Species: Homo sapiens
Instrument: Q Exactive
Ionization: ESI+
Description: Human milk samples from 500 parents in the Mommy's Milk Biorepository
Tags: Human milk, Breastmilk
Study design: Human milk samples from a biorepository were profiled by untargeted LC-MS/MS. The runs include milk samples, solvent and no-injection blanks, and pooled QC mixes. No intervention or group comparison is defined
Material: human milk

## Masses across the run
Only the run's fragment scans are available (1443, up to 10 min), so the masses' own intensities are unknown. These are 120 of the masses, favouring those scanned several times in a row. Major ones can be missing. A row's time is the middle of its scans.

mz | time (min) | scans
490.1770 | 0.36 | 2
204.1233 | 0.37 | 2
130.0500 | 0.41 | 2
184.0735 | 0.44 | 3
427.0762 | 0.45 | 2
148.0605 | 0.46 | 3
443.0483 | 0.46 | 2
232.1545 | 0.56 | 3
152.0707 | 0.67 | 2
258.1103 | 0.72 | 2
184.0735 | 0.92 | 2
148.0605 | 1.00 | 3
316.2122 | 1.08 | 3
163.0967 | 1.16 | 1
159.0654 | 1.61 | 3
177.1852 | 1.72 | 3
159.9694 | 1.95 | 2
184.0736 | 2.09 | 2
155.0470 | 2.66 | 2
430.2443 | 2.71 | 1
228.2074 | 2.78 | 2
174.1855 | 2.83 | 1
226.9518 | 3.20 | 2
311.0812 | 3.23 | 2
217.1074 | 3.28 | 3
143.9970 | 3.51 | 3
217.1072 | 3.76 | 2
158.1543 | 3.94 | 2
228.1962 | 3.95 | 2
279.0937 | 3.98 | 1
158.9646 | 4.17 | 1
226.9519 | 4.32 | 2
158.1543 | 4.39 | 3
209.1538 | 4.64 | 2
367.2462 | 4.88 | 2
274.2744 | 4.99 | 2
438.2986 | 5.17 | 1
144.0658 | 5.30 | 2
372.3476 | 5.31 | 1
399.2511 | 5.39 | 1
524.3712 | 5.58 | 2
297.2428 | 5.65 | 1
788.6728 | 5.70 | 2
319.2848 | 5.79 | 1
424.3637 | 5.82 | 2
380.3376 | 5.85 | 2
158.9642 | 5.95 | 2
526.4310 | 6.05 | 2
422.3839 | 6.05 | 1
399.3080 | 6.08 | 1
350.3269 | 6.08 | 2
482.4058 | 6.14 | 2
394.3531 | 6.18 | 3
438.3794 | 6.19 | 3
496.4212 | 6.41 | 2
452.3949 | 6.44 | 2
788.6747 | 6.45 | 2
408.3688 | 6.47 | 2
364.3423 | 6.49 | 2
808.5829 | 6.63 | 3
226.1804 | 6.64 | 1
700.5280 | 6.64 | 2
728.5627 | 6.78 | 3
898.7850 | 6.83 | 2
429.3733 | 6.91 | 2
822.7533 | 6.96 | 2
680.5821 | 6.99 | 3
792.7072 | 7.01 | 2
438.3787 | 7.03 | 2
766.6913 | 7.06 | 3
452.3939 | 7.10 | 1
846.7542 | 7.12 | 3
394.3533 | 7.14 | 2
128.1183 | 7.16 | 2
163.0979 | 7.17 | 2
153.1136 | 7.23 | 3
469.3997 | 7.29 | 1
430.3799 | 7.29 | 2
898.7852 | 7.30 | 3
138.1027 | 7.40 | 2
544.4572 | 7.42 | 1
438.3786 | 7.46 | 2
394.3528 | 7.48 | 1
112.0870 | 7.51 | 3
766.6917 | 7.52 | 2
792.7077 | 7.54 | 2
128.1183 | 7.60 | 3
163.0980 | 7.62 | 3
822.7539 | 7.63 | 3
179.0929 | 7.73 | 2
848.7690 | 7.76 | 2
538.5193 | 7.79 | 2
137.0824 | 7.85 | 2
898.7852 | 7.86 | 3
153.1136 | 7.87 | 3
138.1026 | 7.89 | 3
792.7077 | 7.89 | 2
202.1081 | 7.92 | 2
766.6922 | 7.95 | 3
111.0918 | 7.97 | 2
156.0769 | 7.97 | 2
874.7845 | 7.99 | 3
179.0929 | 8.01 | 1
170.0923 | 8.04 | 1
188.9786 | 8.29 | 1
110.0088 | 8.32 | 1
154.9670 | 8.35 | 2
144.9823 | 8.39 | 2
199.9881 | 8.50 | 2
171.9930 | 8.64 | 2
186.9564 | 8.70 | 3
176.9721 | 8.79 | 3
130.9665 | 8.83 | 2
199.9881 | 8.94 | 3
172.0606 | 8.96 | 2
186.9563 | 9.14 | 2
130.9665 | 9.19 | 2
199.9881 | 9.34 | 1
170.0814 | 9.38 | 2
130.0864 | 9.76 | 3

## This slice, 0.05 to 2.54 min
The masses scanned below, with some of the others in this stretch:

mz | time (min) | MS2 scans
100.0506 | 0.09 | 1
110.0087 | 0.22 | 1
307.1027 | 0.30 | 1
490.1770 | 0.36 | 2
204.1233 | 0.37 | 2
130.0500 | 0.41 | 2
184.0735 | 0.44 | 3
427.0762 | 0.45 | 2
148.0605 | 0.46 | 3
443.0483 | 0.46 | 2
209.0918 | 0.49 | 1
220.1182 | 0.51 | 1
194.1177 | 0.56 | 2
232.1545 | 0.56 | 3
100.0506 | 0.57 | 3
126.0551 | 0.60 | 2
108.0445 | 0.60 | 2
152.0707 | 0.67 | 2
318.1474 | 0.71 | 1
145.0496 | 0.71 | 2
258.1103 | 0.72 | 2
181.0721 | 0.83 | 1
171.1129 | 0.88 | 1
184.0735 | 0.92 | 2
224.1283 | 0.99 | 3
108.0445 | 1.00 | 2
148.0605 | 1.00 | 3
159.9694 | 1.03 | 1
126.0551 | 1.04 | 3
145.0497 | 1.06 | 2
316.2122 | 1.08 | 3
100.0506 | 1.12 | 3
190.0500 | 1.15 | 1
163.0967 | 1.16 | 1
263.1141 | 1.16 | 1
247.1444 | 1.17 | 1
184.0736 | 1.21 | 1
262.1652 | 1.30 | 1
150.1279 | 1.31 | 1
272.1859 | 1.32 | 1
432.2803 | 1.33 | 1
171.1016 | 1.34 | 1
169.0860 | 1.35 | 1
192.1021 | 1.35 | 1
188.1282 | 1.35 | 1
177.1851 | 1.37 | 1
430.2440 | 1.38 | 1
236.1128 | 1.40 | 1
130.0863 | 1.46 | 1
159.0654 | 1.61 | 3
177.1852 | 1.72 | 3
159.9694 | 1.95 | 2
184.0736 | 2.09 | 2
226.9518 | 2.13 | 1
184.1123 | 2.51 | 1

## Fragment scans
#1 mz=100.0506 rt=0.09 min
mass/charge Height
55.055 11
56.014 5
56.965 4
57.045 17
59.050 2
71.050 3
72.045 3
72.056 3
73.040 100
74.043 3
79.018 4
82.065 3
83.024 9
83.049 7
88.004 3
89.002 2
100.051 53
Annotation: Likely formula C3H5N3O ([M+H]+, ion C3H6N3O+).
Annotated peaks: 56.014 = C2H2NO+ (loss of CH4N2); 57.045 = C2H5N2+ (loss of HNCO); 73.040 = C2H5N2O+ (loss of HCN); 83.024 = C3H3N2O+ (loss of NH3); 100.051 = C3H6N3O+ precursor
Chance of each structure for C3H5N3O [M+H]+: 0.13 cyanomethylurea, N#CCNC(N)=O; 0.07 5-amino-1H-imidazol-4-ol, Nc1[nH]cnc1O; 0.06 N=C1OC(=N)C1N (in silico); 0.05 4-amino-1,3-dihydroimidazol-2-one, Nc1c[nH]c(=O)[nH]1; 0.05 2,5-dihydro-1H-1,3,5-triazin-6-one, O=C1NC=NCN1; 0.64 none of these

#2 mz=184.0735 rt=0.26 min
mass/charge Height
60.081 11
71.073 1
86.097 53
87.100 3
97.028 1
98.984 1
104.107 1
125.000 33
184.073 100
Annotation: [M]+, C5H15NO4P, C[N+](C)(C)CCOP(=O)(O)O, Phosphocholine [level 2].
Annotated peaks: 60.081 = C3H10N+ protonated trimethylamine; 86.097 = C5H12N+ (loss of H3PO4); 98.984 = H4O4P+ (loss of C5H11N); 104.107 = C5H14NO+ choline; 125.000 = C2H6O4P+ (loss of C3H9N); 184.073 = C5H15NO4P+ precursor

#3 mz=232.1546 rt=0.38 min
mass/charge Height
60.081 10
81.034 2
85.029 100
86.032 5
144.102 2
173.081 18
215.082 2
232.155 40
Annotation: [M+H]+ of CAR 4:0, C11H21NO4; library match, given at the level the spectrum supports.
Annotated peaks: 60.081 = C3H10N+ (loss of C8H12O4); 85.029 = C4H5O2+ (loss of C7H17NO2); 144.102 = C7H14NO2+ (loss of C4H8O2); 173.081 = C8H13O4+ (loss of C3H9N); 232.155 = C11H22NO4+ precursor

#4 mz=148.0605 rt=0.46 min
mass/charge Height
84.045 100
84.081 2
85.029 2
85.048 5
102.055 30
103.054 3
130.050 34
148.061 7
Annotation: Level 2: glutamic acid | C5H9NO4 | [M+H]+ | NC(CCC(=O)O)C(=O)O.
Annotated peaks: 84.045 = C4H6NO+ (loss of CH2O2 + H2O); 85.029 = C4H5O2+ (loss of CH5NO2); 102.055 = C4H8NO2+ (loss of CH2O2); 130.050 = C5H8NO3+ (loss of H2O); 148.061 = C5H10NO4+ precursor

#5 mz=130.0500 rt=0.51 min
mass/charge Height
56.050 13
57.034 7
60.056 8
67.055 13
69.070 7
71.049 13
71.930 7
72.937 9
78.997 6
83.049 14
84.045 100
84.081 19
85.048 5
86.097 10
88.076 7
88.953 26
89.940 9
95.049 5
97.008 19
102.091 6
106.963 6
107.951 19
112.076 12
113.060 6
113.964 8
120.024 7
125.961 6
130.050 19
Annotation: The ion is C5H8NO3+.
Annotated peaks: 56.050 = C3H6N+ (loss of C2H2O3); 57.034 = C3H5O+ (loss of C2H3NO2); 71.049 = C4H7O+ (loss of CHNO2); 84.045 = C4H6NO+ (loss of CH2O2); 130.050 = C5H8NO3+ precursor

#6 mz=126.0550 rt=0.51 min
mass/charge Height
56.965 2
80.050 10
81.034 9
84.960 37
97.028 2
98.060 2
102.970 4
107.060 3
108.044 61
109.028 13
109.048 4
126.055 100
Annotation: The ion is C6H8NO2+. Possibly formed in the source.
Annotated peaks: 80.050 = C5H6N+ (loss of CH2O2); 81.034 = C5H5O+ (loss of CH3NO); 108.044 = C6H6NO+ (loss of H2O); 109.028 = C6H5O2+ (loss of NH3); 126.055 = C6H8NO2+ precursor

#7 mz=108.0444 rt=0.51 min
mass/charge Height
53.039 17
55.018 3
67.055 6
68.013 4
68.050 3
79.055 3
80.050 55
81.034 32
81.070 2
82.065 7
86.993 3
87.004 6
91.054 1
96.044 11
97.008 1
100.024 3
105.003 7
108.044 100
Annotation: The ion is C6H6NO+.
Annotated peaks: 53.039 = C4H5+ (loss of C2HNO); 55.018 = C3H3O+ (loss of C3H3N); 68.013 = C3H2NO+ (loss of C3H4); 80.050 = C5H6N+ (loss of CO); 81.034 = C5H5O+ (loss of HCN); 108.044 = C6H6NO+ precursor
Chance of each structure: 0.18 3-amino-4-hydroxycyclohexa-2,5-dien-1-one, NC1=CC(=O)C=CC1O as [M+H-H2O]+; 0.05 Pyridine-3-carbaldehyde, O=Cc1cccnc1 as [M+H]+; 0.77 none of these

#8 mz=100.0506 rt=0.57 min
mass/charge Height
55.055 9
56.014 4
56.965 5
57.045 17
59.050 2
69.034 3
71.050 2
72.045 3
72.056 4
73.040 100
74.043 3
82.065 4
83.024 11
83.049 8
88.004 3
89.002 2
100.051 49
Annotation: Likely formula C3H5N3O ([M+H]+, ion C3H6N3O+).
Annotated peaks: 57.045 = C2H5N2+ (loss of HNCO); 73.040 = C2H5N2O+ (loss of HCN); 83.024 = C3H3N2O+ (loss of NH3); 100.051 = C3H6N3O+ precursor
Chance of each structure for C3H5N3O [M+H]+: 0.13 cyanomethylurea, N#CCNC(N)=O; 0.07 5-amino-1H-imidazol-4-ol, Nc1[nH]cnc1O; 0.06 N=C1OC(=N)C1N (in silico); 0.05 4-amino-1,3-dihydroimidazol-2-one, Nc1c[nH]c(=O)[nH]1; 0.05 2,5-dihydro-1H-1,3,5-triazin-6-one, O=C1NC=NCN1; 0.64 none of these

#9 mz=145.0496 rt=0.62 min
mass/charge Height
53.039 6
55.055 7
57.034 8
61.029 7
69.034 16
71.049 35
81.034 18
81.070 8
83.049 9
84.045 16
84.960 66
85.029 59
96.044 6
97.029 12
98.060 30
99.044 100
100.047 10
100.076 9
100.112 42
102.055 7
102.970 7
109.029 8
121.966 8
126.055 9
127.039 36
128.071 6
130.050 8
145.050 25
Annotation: The ion is C6H9O4+.
Annotated peaks: 53.039 = C4H5+ (loss of C2H4O4); 55.055 = C4H7+ (loss of C2H2O4); 57.034 = C3H5O+ (loss of C3H4O3); 61.029 = C2H5O2+ (loss of C4H4O2); 69.034 = C4H5O+ (loss of C2H4O3); 71.049 = C4H7O+ (loss of C2H2O3); 81.034 = C5H5O+ (loss of CH2O2 + H2O); 83.049 = C5H7O+ (loss of CH2O3); 85.029 = C4H5O2+ (loss of C2H4O2); 97.029 = C5H5O2+ (loss of CH4O2); 99.044 = C5H7O2+ (loss of CH2O2); 109.029 = C6H5O2+ (loss of 2 H2O); 127.039 = C6H7O3+ (loss of H2O); 145.050 = C6H9O4+ precursor

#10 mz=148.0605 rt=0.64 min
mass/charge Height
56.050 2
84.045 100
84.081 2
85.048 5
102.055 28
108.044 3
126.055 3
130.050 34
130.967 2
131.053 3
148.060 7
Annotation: glutamic acid, C5H9NO4, [M+H]+, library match (level 2). SMILES NC(CCC(=O)O)C(=O)O.
Annotated peaks: 56.050 = C3H6N+ (loss of C2H4O4); 84.045 = C4H6NO+ (loss of CH2O2 + H2O); 102.055 = C4H8NO2+ (loss of CH2O2); 130.050 = C5H8NO3+ (loss of H2O); 148.060 = C5H10NO4+ precursor

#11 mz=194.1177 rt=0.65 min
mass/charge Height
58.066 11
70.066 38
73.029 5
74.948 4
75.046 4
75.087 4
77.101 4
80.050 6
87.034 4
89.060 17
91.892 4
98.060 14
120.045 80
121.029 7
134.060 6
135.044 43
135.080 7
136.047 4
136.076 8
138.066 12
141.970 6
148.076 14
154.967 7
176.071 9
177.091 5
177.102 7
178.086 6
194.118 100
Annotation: The ion is C11H16NO2+.
Annotated peaks: 58.066 = C3H8N+ (loss of C8H8O2); 70.066 = C4H8N+ (loss of C7H8O2); 73.029 = C3H5O2+ (loss of C8H11N); 80.050 = C5H6N+ (loss of C6H10O2); 98.060 = C5H8NO+ (loss of C6H8O); 120.045 = C7H6NO+ (loss of C4H10O); 121.029 = C7H5O2+ (loss of C4H11N); 134.060 = C8H8NO+ (loss of C3H8O); 135.044 = C8H7O2+ (loss of C3H9N); 135.080 = C9H11O+ (loss of C2H5NO); 136.076 = C8H10NO+ (loss of C3H6O); 148.076 = C9H10NO+ (loss of C2H6O); 177.091 = C11H13O2+ (loss of NH3); 178.086 = C10H12NO2+ (loss of CH4); 194.118 = C11H16NO2+ precursor
Chance of each structure for C11H15NO2 [M+H]+: 0.36 Butyl anthranilate, CCCCOC(=O)c1ccccc1N; 0.08 Isobutyl anthranilate, CC(C)COC(=O)c1ccccc1N; 0.56 none of these

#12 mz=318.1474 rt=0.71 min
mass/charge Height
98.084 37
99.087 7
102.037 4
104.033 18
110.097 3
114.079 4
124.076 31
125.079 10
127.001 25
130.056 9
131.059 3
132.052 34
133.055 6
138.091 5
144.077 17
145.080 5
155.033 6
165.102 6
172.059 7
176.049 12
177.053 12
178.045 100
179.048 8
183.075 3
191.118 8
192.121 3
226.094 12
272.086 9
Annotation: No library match. No formula scored well. By mass alone: 165.102 C9H13N2O+, 144.077 C5H10N3O2+, 138.091 C8H12NO+, 124.076 C7H10NO+.

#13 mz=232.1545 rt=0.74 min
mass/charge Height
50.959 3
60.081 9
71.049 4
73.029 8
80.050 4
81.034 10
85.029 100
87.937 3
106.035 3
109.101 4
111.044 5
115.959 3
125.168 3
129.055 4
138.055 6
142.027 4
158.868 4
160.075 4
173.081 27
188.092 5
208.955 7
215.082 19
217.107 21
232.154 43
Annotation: CAR 4:0, C11H21NO4, [M+H]+; acylcarnitine by its class-specific fragments.
Annotated peaks: 60.081 = C3H10N+ (loss of C8H12O4); 73.029 = C3H5O2+ (loss of C8H17NO2); 81.034 = C5H5O+; 85.029 = C4H5O2+ (loss of C7H17NO2); 109.101 = C8H13+ (loss of C3H9NO4); 111.044 = C6H7O2+; 173.081 = C8H13O4+ (loss of C3H9N); 188.092 = C8H14NO4+ (loss of C3H8); 232.154 = C11H22NO4+ precursor

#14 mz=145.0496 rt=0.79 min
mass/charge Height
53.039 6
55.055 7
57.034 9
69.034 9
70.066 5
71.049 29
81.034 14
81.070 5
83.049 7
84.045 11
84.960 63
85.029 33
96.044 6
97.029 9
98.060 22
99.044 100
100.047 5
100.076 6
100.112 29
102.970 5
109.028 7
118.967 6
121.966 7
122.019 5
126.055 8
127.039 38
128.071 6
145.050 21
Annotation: The ion is C6H9O4+.
Annotated peaks: 53.039 = C4H5+ (loss of C2H4O4); 55.055 = C4H7+ (loss of C2H2O4); 57.034 = C3H5O+ (loss of C3H4O3); 69.034 = C4H5O+ (loss of C2H4O3); 71.049 = C4H7O+ (loss of C2H2O3); 81.034 = C5H5O+ (loss of CH2O2 + H2O); 83.049 = C5H7O+ (loss of CH2O3); 85.029 = C4H5O2+ (loss of C2H4O2); 97.029 = C5H5O2+ (loss of CH4O2); 99.044 = C5H7O2+ (loss of CH2O2); 109.028 = C6H5O2+ (loss of 2 H2O); 127.039 = C6H7O3+ (loss of H2O); 145.050 = C6H9O4+ precursor

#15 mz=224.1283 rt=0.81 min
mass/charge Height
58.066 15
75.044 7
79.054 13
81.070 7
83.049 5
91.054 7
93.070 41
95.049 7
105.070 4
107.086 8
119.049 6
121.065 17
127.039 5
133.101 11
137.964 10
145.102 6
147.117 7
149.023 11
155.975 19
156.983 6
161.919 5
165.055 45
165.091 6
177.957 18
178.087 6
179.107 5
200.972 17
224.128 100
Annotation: The ion is C12H18NO3+.
Annotated peaks: 58.066 = C3H8N+ (loss of C9H10O3); 75.044 = C3H7O2+ (loss of C9H11NO); 79.054 = C6H7+ (loss of C6H11NO3); 81.070 = C6H9+ (loss of C6H9NO3); 83.049 = C5H7O+ (loss of C7H11NO2); 91.054 = C7H7+ (loss of C5H11NO3); 93.070 = C7H9+ (loss of C5H9NO3); 95.049 = C6H7O+ (loss of C6H11NO2); 105.070 = C8H9+ (loss of C4H9NO3); 107.086 = C8H11+ (loss of C4H7NO3); 119.049 = C8H7O+ (loss of C4H11NO2); 121.065 = C8H9O+ (loss of C4H9NO2); 127.039 = C6H7O3+ (loss of C6H11N); 133.101 = C10H13+ (loss of C2H5NO3); 145.102 = C11H13+ (loss of CH5NO3); 147.117 = C11H15+ (loss of CH3NO3); 165.055 = C9H9O3+ (loss of C3H9N); 165.091 = C10H13O2+ (loss of C2H5NO); 178.087 = C10H12NO2+ (loss of C2H6O); 179.107 = C11H15O2+ (loss of CH3NO); 224.128 = C12H18NO3+ precursor

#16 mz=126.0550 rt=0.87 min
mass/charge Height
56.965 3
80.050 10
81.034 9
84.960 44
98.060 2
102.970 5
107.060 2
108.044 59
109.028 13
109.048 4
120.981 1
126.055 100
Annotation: Likely formula C6H7NO2 ([M+H]+, ion C6H8NO2+). Likely class: Phenols.
Annotated peaks: 80.050 = C5H6N+ (loss of CH2O2); 81.034 = C5H5O+ (loss of CH3NO); 108.044 = C6H6NO+ (loss of H2O); 109.028 = C6H5O2+ (loss of NH3); 126.055 = C6H8NO2+ precursor
Chance of each structure for C6H7NO2 [M+H]+: 0.06 4-aminobenzene-1,3-diol, Nc1ccc(O)cc1O; 0.06 4-Aminocatechol, Nc1ccc(O)c(O)c1; 0.06 3-aminobenzene-1,2-diol, Nc1cccc(O)c1O; 0.05 2-aminobenzene-1,3-diol, Nc1c(O)cccc1O; 0.04 aminohydroquinone, Nc1cc(O)ccc1O; 0.73 none of these

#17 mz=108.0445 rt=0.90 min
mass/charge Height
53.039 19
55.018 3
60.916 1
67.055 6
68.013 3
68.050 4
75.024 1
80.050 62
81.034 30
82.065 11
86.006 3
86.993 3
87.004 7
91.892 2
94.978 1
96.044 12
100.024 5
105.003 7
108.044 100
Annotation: The ion is C6H6NO+.
Annotated peaks: 53.039 = C4H5+ (loss of C2HNO); 55.018 = C3H3O+ (loss of C3H3N); 68.013 = C3H2NO+ (loss of C3H4); 80.050 = C5H6N+ (loss of CO); 81.034 = C5H5O+ (loss of HCN); 108.044 = C6H6NO+ precursor
Chance of each structure: 0.18 3-amino-4-hydroxycyclohexa-2,5-dien-1-one, NC1=CC(=O)C=CC1O as [M+H-H2O]+; 0.05 Pyridine-3-carbaldehyde, O=Cc1cccnc1 as [M+H]+; 0.77 none of these

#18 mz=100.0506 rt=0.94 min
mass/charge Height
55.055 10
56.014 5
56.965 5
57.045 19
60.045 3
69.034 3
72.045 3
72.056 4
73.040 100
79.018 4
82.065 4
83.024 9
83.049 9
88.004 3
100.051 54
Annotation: Likely formula C3H5N3O ([M+H]+, ion C3H6N3O+).
Annotated peaks: 56.014 = C2H2NO+ (loss of CH4N2); 57.045 = C2H5N2+ (loss of HNCO); 73.040 = C2H5N2O+ (loss of HCN); 83.024 = C3H3N2O+ (loss of NH3); 100.051 = C3H6N3O+ precursor
Chance of each structure for C3H5N3O [M+H]+: 0.13 cyanomethylurea, N#CCNC(N)=O; 0.07 5-amino-1H-imidazol-4-ol, Nc1[nH]cnc1O; 0.06 N=C1OC(=N)C1N (in silico); 0.05 4-amino-1,3-dihydroimidazol-2-one, Nc1c[nH]c(=O)[nH]1; 0.05 2,5-dihydro-1H-1,3,5-triazin-6-one, O=C1NC=NCN1; 0.64 none of these

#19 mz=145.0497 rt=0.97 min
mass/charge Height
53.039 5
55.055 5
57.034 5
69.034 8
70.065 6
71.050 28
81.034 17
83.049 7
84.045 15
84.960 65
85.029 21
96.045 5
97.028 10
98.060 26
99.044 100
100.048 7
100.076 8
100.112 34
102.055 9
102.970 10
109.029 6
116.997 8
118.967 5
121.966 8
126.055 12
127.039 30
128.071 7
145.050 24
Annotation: The ion is C6H9O4+.
Annotated peaks: 53.039 = C4H5+ (loss of C2H4O4); 55.055 = C4H7+ (loss of C2H2O4); 57.034 = C3H5O+ (loss of C3H4O3); 69.034 = C4H5O+ (loss of C2H4O3); 71.050 = C4H7O+ (loss of C2H2O3); 81.034 = C5H5O+ (loss of CH2O2 + H2O); 83.049 = C5H7O+ (loss of CH2O3); 85.029 = C4H5O2+ (loss of C2H4O2); 97.028 = C5H5O2+ (loss of CH4O2); 99.044 = C5H7O2+ (loss of CH2O2); 109.029 = C6H5O2+ (loss of 2 H2O); 127.039 = C6H7O3+ (loss of H2O); 145.050 = C6H9O4+ precursor

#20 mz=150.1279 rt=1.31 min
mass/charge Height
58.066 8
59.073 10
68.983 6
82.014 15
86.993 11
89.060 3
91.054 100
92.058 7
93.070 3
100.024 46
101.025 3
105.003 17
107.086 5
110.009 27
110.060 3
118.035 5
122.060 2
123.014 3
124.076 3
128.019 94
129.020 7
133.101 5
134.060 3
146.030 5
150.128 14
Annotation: The ion is C10H16N+. Much of the strong signal is not assigned to this ion.

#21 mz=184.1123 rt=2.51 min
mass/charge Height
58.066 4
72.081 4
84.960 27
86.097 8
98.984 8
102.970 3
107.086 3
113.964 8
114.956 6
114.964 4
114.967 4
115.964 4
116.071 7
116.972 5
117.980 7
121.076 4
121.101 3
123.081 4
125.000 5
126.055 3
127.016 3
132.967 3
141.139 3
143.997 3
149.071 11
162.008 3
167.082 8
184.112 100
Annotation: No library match. No formula scored well.

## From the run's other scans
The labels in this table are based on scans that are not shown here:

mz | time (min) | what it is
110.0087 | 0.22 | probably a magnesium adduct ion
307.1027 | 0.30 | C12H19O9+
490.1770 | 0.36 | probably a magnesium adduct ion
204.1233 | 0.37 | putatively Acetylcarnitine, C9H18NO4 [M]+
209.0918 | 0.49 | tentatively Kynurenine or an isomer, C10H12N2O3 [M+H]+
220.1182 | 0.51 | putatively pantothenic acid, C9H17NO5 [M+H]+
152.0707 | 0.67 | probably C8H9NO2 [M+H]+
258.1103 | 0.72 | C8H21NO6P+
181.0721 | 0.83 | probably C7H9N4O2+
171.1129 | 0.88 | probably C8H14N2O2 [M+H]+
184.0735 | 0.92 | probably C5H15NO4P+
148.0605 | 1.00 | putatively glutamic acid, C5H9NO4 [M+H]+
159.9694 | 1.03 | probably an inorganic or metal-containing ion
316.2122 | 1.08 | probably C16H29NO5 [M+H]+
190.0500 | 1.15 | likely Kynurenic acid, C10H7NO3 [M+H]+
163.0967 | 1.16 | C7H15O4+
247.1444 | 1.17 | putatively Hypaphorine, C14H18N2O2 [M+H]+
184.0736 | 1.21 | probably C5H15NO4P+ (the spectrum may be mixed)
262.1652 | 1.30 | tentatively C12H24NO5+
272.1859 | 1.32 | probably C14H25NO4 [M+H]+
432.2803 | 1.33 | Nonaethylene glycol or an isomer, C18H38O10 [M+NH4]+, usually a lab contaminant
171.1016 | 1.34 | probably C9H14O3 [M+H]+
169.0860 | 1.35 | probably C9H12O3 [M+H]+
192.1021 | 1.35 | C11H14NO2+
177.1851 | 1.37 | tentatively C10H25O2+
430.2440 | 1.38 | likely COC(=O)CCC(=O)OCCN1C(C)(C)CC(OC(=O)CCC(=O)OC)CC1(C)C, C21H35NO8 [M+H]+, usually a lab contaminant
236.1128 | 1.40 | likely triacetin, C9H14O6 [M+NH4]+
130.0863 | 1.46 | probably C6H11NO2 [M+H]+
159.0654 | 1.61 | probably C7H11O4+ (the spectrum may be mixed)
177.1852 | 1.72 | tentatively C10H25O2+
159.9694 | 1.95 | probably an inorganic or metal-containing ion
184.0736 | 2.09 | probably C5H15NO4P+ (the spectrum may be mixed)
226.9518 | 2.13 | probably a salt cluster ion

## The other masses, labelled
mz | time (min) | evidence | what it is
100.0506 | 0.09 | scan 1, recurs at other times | probably C3H5N3O [M+H]+ (perhaps background, or a peak's tail)
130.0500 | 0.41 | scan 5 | C5H8NO3+
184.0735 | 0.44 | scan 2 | putatively Phosphocholine, C5H15NO4P [M]+
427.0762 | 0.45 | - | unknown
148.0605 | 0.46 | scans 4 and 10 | putatively glutamic acid, C5H9NO4 [M+H]+
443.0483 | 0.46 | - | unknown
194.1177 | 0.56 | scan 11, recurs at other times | C11H16NO2+ (perhaps background, or a peak's tail)
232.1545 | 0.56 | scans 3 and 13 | putatively CAR 4:0, C11H21NO4 [M+H]+
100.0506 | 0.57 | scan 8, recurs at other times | probably C3H5N3O [M+H]+ (perhaps background, or a peak's tail)
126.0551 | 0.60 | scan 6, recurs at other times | C6H8NO2+ (perhaps background, or a peak's tail)
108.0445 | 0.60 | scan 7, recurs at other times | C6H6NO+ (perhaps background, or a peak's tail)
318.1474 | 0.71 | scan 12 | unknown
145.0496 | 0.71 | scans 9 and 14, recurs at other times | C6H9O4+ (perhaps background, or a peak's tail)
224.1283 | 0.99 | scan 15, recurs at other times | C12H18NO3+ (perhaps background, or a peak's tail)
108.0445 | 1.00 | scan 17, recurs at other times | C6H6NO+ (perhaps background, or a peak's tail)
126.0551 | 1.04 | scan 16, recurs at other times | probably C6H7NO2 [M+H]+ (perhaps background, or a peak's tail)
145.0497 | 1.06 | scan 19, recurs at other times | C6H9O4+ (perhaps background, or a peak's tail)
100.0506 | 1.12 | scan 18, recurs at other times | probably C3H5N3O [M+H]+ (perhaps background, or a peak's tail)
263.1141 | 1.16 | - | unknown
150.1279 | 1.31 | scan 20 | probably C10H16N+ (the spectrum may be mixed)
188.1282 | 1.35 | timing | probably [M+NH4]+ of the molecule that gives 171.1016 (C9H14O3)
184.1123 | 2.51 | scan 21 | unknown

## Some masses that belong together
- At 1.34 min, 2 masses probably come from one molecule, C9H14O3: 171.1016 [M+H]+ and 188.1282 [M+NH4]+.